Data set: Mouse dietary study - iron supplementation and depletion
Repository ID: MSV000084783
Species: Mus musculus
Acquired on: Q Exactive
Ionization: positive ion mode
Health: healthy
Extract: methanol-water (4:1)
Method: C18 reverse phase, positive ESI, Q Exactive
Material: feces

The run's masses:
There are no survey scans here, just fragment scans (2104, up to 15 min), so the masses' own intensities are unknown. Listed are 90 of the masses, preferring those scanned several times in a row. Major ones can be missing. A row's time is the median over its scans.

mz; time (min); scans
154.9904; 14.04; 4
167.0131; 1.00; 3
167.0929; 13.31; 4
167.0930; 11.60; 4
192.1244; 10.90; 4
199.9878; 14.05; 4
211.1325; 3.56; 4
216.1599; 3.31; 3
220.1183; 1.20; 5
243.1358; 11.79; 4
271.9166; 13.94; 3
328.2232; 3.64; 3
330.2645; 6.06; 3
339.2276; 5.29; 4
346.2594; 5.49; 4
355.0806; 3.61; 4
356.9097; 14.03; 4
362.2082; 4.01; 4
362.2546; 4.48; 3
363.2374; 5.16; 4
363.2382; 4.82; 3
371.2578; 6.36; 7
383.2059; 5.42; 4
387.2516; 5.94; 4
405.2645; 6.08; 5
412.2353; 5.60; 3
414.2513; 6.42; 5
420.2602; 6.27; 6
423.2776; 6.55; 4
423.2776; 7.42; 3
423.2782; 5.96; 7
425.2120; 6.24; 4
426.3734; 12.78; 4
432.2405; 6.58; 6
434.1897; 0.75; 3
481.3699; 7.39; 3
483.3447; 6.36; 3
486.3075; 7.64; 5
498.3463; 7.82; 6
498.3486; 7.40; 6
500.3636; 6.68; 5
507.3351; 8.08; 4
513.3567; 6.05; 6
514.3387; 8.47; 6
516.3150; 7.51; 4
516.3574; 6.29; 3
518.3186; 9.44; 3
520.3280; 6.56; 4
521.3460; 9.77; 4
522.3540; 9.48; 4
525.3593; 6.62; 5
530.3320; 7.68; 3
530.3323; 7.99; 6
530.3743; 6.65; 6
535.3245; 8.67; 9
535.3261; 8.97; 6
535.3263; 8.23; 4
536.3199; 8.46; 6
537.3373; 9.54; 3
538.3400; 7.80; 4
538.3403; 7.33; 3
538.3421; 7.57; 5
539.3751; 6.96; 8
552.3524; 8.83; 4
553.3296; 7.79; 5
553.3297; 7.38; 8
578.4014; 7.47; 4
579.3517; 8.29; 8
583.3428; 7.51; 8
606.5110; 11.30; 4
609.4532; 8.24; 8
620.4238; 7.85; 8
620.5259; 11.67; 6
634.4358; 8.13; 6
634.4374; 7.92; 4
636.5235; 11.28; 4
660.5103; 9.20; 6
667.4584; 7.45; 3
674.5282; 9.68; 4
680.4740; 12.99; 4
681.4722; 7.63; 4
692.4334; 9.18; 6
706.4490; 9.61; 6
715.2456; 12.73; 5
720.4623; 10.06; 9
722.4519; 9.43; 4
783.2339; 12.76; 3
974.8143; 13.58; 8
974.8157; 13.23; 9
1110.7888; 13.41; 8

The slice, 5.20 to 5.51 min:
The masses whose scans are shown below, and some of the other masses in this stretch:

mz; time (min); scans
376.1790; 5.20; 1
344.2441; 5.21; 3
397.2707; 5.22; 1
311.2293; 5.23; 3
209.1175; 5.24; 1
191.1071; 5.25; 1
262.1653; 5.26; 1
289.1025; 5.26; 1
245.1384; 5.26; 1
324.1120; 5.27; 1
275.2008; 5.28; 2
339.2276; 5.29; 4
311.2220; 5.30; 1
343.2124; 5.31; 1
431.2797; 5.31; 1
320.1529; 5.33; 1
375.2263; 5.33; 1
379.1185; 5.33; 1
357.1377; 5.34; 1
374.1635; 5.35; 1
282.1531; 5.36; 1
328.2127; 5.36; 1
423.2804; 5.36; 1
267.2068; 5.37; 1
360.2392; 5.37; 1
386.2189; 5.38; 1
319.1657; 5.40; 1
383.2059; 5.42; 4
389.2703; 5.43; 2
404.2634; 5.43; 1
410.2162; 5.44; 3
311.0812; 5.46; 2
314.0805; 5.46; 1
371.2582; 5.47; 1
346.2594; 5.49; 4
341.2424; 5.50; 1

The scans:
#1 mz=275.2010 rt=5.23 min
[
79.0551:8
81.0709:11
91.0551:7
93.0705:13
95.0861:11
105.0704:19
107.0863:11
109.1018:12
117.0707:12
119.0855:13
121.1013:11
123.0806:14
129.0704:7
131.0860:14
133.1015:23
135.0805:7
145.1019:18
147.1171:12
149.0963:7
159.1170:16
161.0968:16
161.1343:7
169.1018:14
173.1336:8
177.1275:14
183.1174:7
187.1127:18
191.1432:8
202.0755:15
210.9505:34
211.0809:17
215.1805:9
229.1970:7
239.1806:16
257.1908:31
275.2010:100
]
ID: The ion is C18H27O2+.
Peaks:
- 79.0551 = C6H7+
- 81.0709 = C6H9+
- 91.0551 = C7H7+
- 93.0705 = C7H9+
- 95.0861 = C7H11+
- 105.0704 = C8H9+
- 107.0863 = C8H11+
- 109.1018 = C8H13+
- 117.0707 = C9H9+
- 119.0855 = C9H11+
- 121.1013 = C9H13+
- 123.0806 = C8H11O+
- 129.0704 = C10H9+
- 131.0860 = C10H11+
- 133.1015 = C10H13+
- 135.0805 = C9H11O+
- 145.1019 = C11H13+
- 147.1171 = C11H15+
- 149.0963 = C10H13O+
- 159.1170 = C12H15+
- 161.0968 = C11H13O+
- 173.1336 = C13H17+
- 177.1275 = C12H17O+ (C6H10O lost)
- 187.1127 = C13H15O+ (C5H12O lost)
- 191.1432 = C13H19O+ (C5H8O lost)
- 215.1805 = C16H23+ (C2H4O2 lost)
- 229.1970 = C17H25+ (CH2O2 lost)
- 239.1806 = C18H23+ (2 H2O lost)
- 257.1908 = C18H25O+ (H2O lost)
- 275.2010 = precursor

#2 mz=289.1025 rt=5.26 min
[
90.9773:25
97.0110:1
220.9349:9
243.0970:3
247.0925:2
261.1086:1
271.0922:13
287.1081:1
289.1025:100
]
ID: Losses from the precursor: H2O to 271.0922, CH2O2 to 243.0970. No confident formula. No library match.

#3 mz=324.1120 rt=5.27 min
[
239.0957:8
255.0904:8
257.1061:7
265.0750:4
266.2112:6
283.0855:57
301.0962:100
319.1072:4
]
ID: Reads as metal adduct ion.

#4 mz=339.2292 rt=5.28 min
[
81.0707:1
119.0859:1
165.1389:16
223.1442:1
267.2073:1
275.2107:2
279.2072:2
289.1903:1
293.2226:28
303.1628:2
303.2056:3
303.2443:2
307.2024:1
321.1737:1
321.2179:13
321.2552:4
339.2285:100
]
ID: The ion is C18H31N2O4+.
Peaks:
- 165.1389 = C10H17N2+
- 223.1442 = C12H19N2O2+
- 267.2073 = C15H27N2O2+ (C3H4O2 lost)
- 279.2072 = C16H27N2O2+ (C2H4O2 lost)
- 293.2226 = C17H29N2O2+ (CH2O2 lost)
- 321.2179 = C18H29N2O3+ (H2O lost)
- 339.2285 = precursor

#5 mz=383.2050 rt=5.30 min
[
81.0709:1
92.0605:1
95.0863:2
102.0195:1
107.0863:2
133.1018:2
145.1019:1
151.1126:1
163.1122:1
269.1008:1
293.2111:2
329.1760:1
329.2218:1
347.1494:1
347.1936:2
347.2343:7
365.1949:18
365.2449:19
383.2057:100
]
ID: Ion formula probably C18H32NaO7+.

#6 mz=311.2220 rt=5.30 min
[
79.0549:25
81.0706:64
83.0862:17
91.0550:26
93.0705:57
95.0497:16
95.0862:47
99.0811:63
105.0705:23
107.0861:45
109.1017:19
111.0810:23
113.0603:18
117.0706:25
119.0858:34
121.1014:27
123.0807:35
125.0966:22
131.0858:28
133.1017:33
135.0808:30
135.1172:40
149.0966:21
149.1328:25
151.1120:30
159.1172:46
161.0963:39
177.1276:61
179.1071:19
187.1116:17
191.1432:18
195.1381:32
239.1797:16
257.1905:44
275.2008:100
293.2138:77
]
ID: The ion is C18H31O4+.
Peaks:
- 79.0549 = C6H7+
- 81.0706 = C6H9+
- 83.0862 = C6H11+
- 91.0550 = C7H7+
- 93.0705 = C7H9+
- 95.0497 = C6H7O+
- 95.0862 = C7H11+
- 99.0811 = C6H11O+
- 105.0705 = C8H9+
- 107.0861 = C8H11+
- 109.1017 = C8H13+
- 111.0810 = C7H11O+
- 113.0603 = C6H9O2+
- 117.0706 = C9H9+
- 119.0858 = C9H11+
- 121.1014 = C9H13+
- 123.0807 = C8H11O+
- 125.0966 = C8H13O+
- 131.0858 = C10H11+
- 133.1017 = C10H13+
- 135.0808 = C9H11O+
- 135.1172 = C10H15+
- 149.0966 = C10H13O+
- 149.1328 = C11H17+
- 151.1120 = C10H15O+
- 159.1172 = C12H15+
- 161.0963 = C11H13O+
- 177.1276 = C12H17O+
- 179.1071 = C11H15O2+
- 191.1432 = C13H19O+
- 195.1381 = C12H19O2+
- 239.1797 = C18H23+
- 257.1905 = C18H25O+ (3 H2O lost)
- 275.2008 = C18H27O2+ (2 H2O lost)
- 293.2138 = C18H29O3+ (H2O lost)

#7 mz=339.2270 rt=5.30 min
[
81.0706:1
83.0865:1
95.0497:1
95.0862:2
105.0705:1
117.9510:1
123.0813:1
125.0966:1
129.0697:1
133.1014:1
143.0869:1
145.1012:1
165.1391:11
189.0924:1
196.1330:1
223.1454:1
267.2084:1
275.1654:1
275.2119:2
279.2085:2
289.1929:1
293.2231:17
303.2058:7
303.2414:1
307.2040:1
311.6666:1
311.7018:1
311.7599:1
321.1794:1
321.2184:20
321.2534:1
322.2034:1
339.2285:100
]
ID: The ion is C18H31N2O4+.
Peaks:
- 81.0706 = C6H9+
- 95.0862 = C7H11+
- 105.0705 = C8H9+
- 123.0813 = C8H11O+
- 133.1014 = C10H13+
- 165.1391 = C10H17N2+
- 223.1454 = C12H19N2O2+
- 267.2084 = C15H27N2O2+ (C3H4O2 lost)
- 275.2119 = C17H27N2O+ (CH2O2 + H2O lost)
- 279.2085 = C16H27N2O2+ (C2H4O2 lost)
- 289.1929 = C17H25N2O2+
- 293.2231 = C17H29N2O2+ (CH2O2 lost)
- 307.2040 = C17H27N2O3+ (CH4O lost)
- 321.2184 = C18H29N2O3+ (H2O lost)
- 322.2034 = C18H28NO4+ (NH3 lost)
- 339.2285 = precursor

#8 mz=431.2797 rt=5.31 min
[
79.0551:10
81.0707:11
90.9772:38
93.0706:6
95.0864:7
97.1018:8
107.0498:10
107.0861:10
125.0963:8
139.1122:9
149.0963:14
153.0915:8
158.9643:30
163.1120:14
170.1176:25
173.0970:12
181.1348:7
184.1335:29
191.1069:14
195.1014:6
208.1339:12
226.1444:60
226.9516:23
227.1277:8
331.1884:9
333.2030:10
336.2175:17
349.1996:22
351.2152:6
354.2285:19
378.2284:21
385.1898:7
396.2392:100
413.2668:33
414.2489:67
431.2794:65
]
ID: Fragments with one fitting formula: 107.0861 C8H11+, 107.0498 C7H7O+, 97.1018 C7H13+, 95.0864 C7H11+, 93.0706 C7H9+, 81.0707 C6H9+, 79.0551 C6H7+. No confident formula. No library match.

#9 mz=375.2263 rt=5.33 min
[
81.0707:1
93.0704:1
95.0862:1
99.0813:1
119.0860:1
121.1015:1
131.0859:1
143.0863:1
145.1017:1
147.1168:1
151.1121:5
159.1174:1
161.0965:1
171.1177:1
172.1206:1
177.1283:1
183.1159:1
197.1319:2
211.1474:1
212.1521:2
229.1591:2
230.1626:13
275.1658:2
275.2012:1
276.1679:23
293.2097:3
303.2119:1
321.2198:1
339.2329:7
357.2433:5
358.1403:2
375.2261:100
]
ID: Fragments with one fitting formula: 147.1168 C11H15+, 95.0862 C7H11+. No confident formula. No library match.

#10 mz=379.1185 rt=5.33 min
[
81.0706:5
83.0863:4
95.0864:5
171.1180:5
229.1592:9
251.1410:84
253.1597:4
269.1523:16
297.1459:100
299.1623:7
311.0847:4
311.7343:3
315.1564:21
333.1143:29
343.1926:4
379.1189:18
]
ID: Ion C17H24NaO6S+, likely [M+Na]+ of C17H24O6S; structure open. This ion alone may not settle the call.
Peaks:
- 81.0706 = C6H9+
- 95.0864 = C7H11+
- 171.1180 = C13H15+
- 229.1592 = C16H21O+
- 251.1410 = C16H20NaO+
- 269.1523 = C16H22NaO2+
- 297.1459 = C17H22NaO3+ (H2O3S lost)
- 299.1623 = C17H24NaO3+ (SO3 lost)
- 315.1564 = C17H24NaO4+ (O2S lost)
- 333.1143 = C16H22NaO4S+ (CH2O2 lost)
- 379.1189 = precursor

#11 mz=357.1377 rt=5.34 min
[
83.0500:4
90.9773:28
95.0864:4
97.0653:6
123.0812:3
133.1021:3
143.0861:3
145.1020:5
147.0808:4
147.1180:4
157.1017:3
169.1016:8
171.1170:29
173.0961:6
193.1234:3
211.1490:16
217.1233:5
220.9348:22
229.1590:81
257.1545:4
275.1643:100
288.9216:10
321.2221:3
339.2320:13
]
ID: Appears at about the same time as scan 10, and the two masses fit one molecule, C17H24O6S, as [M+Na]+ there and [M+H]+ here. The ion is then C17H25O6S+.
Peaks:
- 83.0500 = C5H7O+
- 97.0653 = C6H9O+
- 145.1020 = C11H13+
- 169.1016 = C13H13+
- 171.1170 = C13H15+
- 173.0961 = C12H13O+
- 211.1490 = C16H19+
- 217.1233 = C14H17O2+
- 229.1590 = C16H21O+
- 257.1545 = C17H21O2+
- 275.1643 = C17H23O3+ (H2O3S lost)

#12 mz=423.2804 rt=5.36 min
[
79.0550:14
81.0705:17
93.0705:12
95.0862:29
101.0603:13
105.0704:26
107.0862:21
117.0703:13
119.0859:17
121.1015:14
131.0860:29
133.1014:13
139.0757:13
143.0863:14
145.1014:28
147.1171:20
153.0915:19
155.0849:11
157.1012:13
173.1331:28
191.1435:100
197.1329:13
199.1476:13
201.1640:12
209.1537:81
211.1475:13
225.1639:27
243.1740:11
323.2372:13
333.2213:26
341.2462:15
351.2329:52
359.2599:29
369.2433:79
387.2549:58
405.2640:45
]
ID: Fragments with one fitting formula: 173.1331 C13H17+, 157.1012 C12H13+, 147.1171 C11H15+, 145.1014 C11H13+, 143.0863 C11H11+, 133.1014 C10H13+, 131.0860 C10H11+, 121.1015 C9H13+, 119.0859 C9H11+, 117.0703 C9H9+, 107.0862 C8H11+, 105.0704 C8H9+, 101.0603 C5H9O2+, 95.0862 C7H11+, 93.0705 C7H9+, 81.0705 C6H9+, 79.0550 C6H7+. No confident formula. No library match.

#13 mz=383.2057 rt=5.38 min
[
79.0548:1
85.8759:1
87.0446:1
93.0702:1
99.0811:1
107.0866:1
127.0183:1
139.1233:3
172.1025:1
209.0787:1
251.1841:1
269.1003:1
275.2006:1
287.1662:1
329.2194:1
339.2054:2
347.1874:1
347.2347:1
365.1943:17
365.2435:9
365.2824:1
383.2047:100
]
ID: Fragments with one fitting formula: 139.1233 C8H15N2+, 99.0811 C6H11O+, 93.0702 C7H9+. No confident formula. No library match.

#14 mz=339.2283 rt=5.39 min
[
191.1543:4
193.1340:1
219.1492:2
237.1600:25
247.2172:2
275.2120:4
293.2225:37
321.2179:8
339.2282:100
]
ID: The ion is C18H31N2O4+.
Peaks:
- 191.1543 = C12H19N2+
- 219.1492 = C13H19N2O+
- 237.1600 = C13H21N2O2+
- 247.2172 = C16H27N2+ (C2H4O4 lost)
- 275.2120 = C17H27N2O+ (CH2O2 + H2O lost)
- 293.2225 = C17H29N2O2+ (CH2O2 lost)
- 321.2179 = C18H29N2O3+ (H2O lost)
- 339.2282 = precursor

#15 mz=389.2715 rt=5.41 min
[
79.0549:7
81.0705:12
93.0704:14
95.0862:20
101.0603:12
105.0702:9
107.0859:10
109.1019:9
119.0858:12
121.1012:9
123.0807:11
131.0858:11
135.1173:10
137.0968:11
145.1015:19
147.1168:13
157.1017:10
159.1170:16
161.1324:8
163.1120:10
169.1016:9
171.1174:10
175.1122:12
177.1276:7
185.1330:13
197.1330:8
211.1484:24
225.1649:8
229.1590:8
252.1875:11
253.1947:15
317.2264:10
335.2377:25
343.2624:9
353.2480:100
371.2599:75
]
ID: Ion C24H37O4+, likely [M+H-2H2O]+ of C24H40O6; structure open. Class: Steroids and steroid derivatives.
Peaks:
- 79.0549 = C6H7+
- 81.0705 = C6H9+
- 93.0704 = C7H9+
- 95.0862 = C7H11+
- 101.0603 = C5H9O2+
- 105.0702 = C8H9+
- 107.0859 = C8H11+
- 109.1019 = C8H13+
- 119.0858 = C9H11+
- 121.1012 = C9H13+
- 123.0807 = C8H11O+
- 131.0858 = C10H11+
- 135.1173 = C10H15+
- 137.0968 = C9H13O+
- 145.1015 = C11H13+
- 147.1168 = C11H15+
- 157.1017 = C12H13+
- 159.1170 = C12H15+
- 161.1324 = C12H17+
- 163.1120 = C11H15O+
- 169.1016 = C13H13+
- 171.1174 = C13H15+
- 175.1122 = C12H15O+
- 177.1276 = C12H17O+
- 185.1330 = C14H17+
- 197.1330 = C15H17+
- 211.1484 = C16H19+
- 225.1649 = C17H21+
- 229.1590 = C16H21O+
- 252.1875 = C19H24+•
- 317.2264 = C24H29+
- 335.2377 = C24H31O+ (3 H2O lost)
- 353.2480 = C24H33O2+ (2 H2O lost)
- 371.2599 = C24H35O3+ (H2O lost)
Possible structures (probability):
- 3beta,7alpha,12alpha-Trihydroxychol-5-en-24-oic Acid, CC(CCC(=O)O)C1CCC2C3C(O)C=C4CC(O)CCC4(C)C3CC(O)C12C as [M+H-H2O]+, p=0.11
- CC(CCC(=O)O)C1CCC2C3C(O)C(O)C4CC(O)CCC4(C)C3CC(O)C12C as [M+H-2H2O]+, p=0.05
- CC(CCC(=O)O)C1CCC2C3C(=O)C(O)C4CC(O)CCC4(C)C3CCC12C as [M+H-H2O]+, p=0.04
- something else, p=0.80

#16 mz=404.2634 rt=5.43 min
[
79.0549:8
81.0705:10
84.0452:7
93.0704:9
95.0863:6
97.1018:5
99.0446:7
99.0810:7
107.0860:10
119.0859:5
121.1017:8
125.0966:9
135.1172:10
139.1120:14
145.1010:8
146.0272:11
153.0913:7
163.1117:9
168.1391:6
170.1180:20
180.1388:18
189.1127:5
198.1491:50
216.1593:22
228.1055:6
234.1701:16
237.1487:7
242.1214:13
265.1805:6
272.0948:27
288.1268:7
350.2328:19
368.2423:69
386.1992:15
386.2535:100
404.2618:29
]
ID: Losses from the precursor: H2O to 386.2535, 2 H2O to 368.2423, 3 H2O to 350.2328. Fragments with one fitting formula: 168.1391 C10H18NO+, 145.1010 C11H13+, 135.1172 C10H15+, 125.0966 C8H13O+, 121.1017 C9H13+, 107.0860 C8H11+, 99.0810 C6H11O+, 99.0446 C5H7O2+, 97.1018 C7H13+, 95.0863 C7H11+, 93.0704 C7H9+, 84.0452 C4H6NO+, 81.0705 C6H9+, 79.0549 C6H7+. Tentative formulas, best first: C18H39NNaO7+, score 0.36. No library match.

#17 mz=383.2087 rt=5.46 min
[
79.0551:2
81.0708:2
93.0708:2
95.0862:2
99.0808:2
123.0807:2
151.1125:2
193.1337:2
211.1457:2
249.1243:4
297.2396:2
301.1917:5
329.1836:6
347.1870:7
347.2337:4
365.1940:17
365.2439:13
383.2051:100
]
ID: Losses from the precursor: HCl to 347.2337. Fragments with one fitting formula: 151.1125 C10H15O+, 99.0808 C6H11O+, 95.0862 C7H11+, 93.0708 C7H9+, 81.0708 C6H9+, 79.0551 C6H7+. No confident formula. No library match.

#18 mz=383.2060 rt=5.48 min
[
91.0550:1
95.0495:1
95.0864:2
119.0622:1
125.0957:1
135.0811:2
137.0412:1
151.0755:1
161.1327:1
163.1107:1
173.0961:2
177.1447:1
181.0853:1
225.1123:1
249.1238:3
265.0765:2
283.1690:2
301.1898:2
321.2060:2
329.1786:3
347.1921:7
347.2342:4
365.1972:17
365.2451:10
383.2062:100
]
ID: Losses from the precursor: H2O to 365.1972. Fragments with one fitting formula: 161.1327 C12H17+, 135.0811 C9H11O+, 95.0864 C7H11+, 95.0495 C6H7O+, 91.0550 C7H7+. No confident formula. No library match.

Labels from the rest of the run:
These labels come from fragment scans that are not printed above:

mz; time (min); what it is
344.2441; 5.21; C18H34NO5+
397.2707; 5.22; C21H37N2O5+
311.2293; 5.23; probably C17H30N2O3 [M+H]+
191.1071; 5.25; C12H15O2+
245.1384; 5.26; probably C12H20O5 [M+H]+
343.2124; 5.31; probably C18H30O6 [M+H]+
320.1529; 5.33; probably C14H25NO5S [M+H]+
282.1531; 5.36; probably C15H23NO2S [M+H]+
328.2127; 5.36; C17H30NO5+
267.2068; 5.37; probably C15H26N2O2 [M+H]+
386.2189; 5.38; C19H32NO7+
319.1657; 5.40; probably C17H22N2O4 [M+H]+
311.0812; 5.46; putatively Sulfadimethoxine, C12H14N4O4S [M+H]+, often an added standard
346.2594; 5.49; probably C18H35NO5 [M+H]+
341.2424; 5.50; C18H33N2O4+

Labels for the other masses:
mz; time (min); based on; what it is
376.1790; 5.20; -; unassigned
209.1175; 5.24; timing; probably [M+H-2H2O]+ of the molecule that gives 245.1384 (C12H20O5)
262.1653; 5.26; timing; probably [M+NH4]+ of the molecule that gives 245.1384 (C12H20O5)
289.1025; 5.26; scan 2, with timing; probably [M+2Na-H]+ of the molecule that gives 245.1384 (C12H20O5)
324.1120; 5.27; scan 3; probably a metal adduct ion
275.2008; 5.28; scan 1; C18H27O2+
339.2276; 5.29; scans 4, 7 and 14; C18H31N2O4+
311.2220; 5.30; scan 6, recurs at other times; C18H31O4+ (perhaps background, or a peak's tail)
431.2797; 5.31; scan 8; unassigned
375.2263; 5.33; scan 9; unassigned
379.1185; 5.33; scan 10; probably C17H24O6S [M+Na]+
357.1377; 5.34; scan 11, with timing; probably [M+H]+ of the molecule that gives 379.1185 (C17H24O6S)
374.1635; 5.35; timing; probably [M+NH4]+ of the molecule that gives 379.1185 (C17H24O6S)
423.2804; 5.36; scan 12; unassigned
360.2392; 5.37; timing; probably [M+NH4]+ of the molecule that gives 343.2124 (C18H30O6)
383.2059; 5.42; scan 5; tentatively C18H32NaO7+
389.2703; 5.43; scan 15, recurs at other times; probably C24H40O6 [M+H-2H2O]+ (perhaps background, or a peak's tail)
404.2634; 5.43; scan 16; unassigned
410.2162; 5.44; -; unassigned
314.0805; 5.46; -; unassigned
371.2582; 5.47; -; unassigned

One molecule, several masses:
- At 5.26 min, 4 masses probably come from one molecule, C12H20O5: 245.1384 [M+H]+, 262.1653 [M+NH4]+, 209.1175 [M+H-2H2O]+ and 289.1025 [M+2Na-H]+.
- At 5.31 min, 2 masses probably come from one molecule, C18H30O6: 343.2124 [M+H]+ and 360.2392 [M+NH4]+.
- At 5.33 min, 3 masses probably come from one molecule, C17H24O6S: 379.1185 [M+Na]+, 357.1377 [M+H]+ and 374.1635 [M+NH4]+.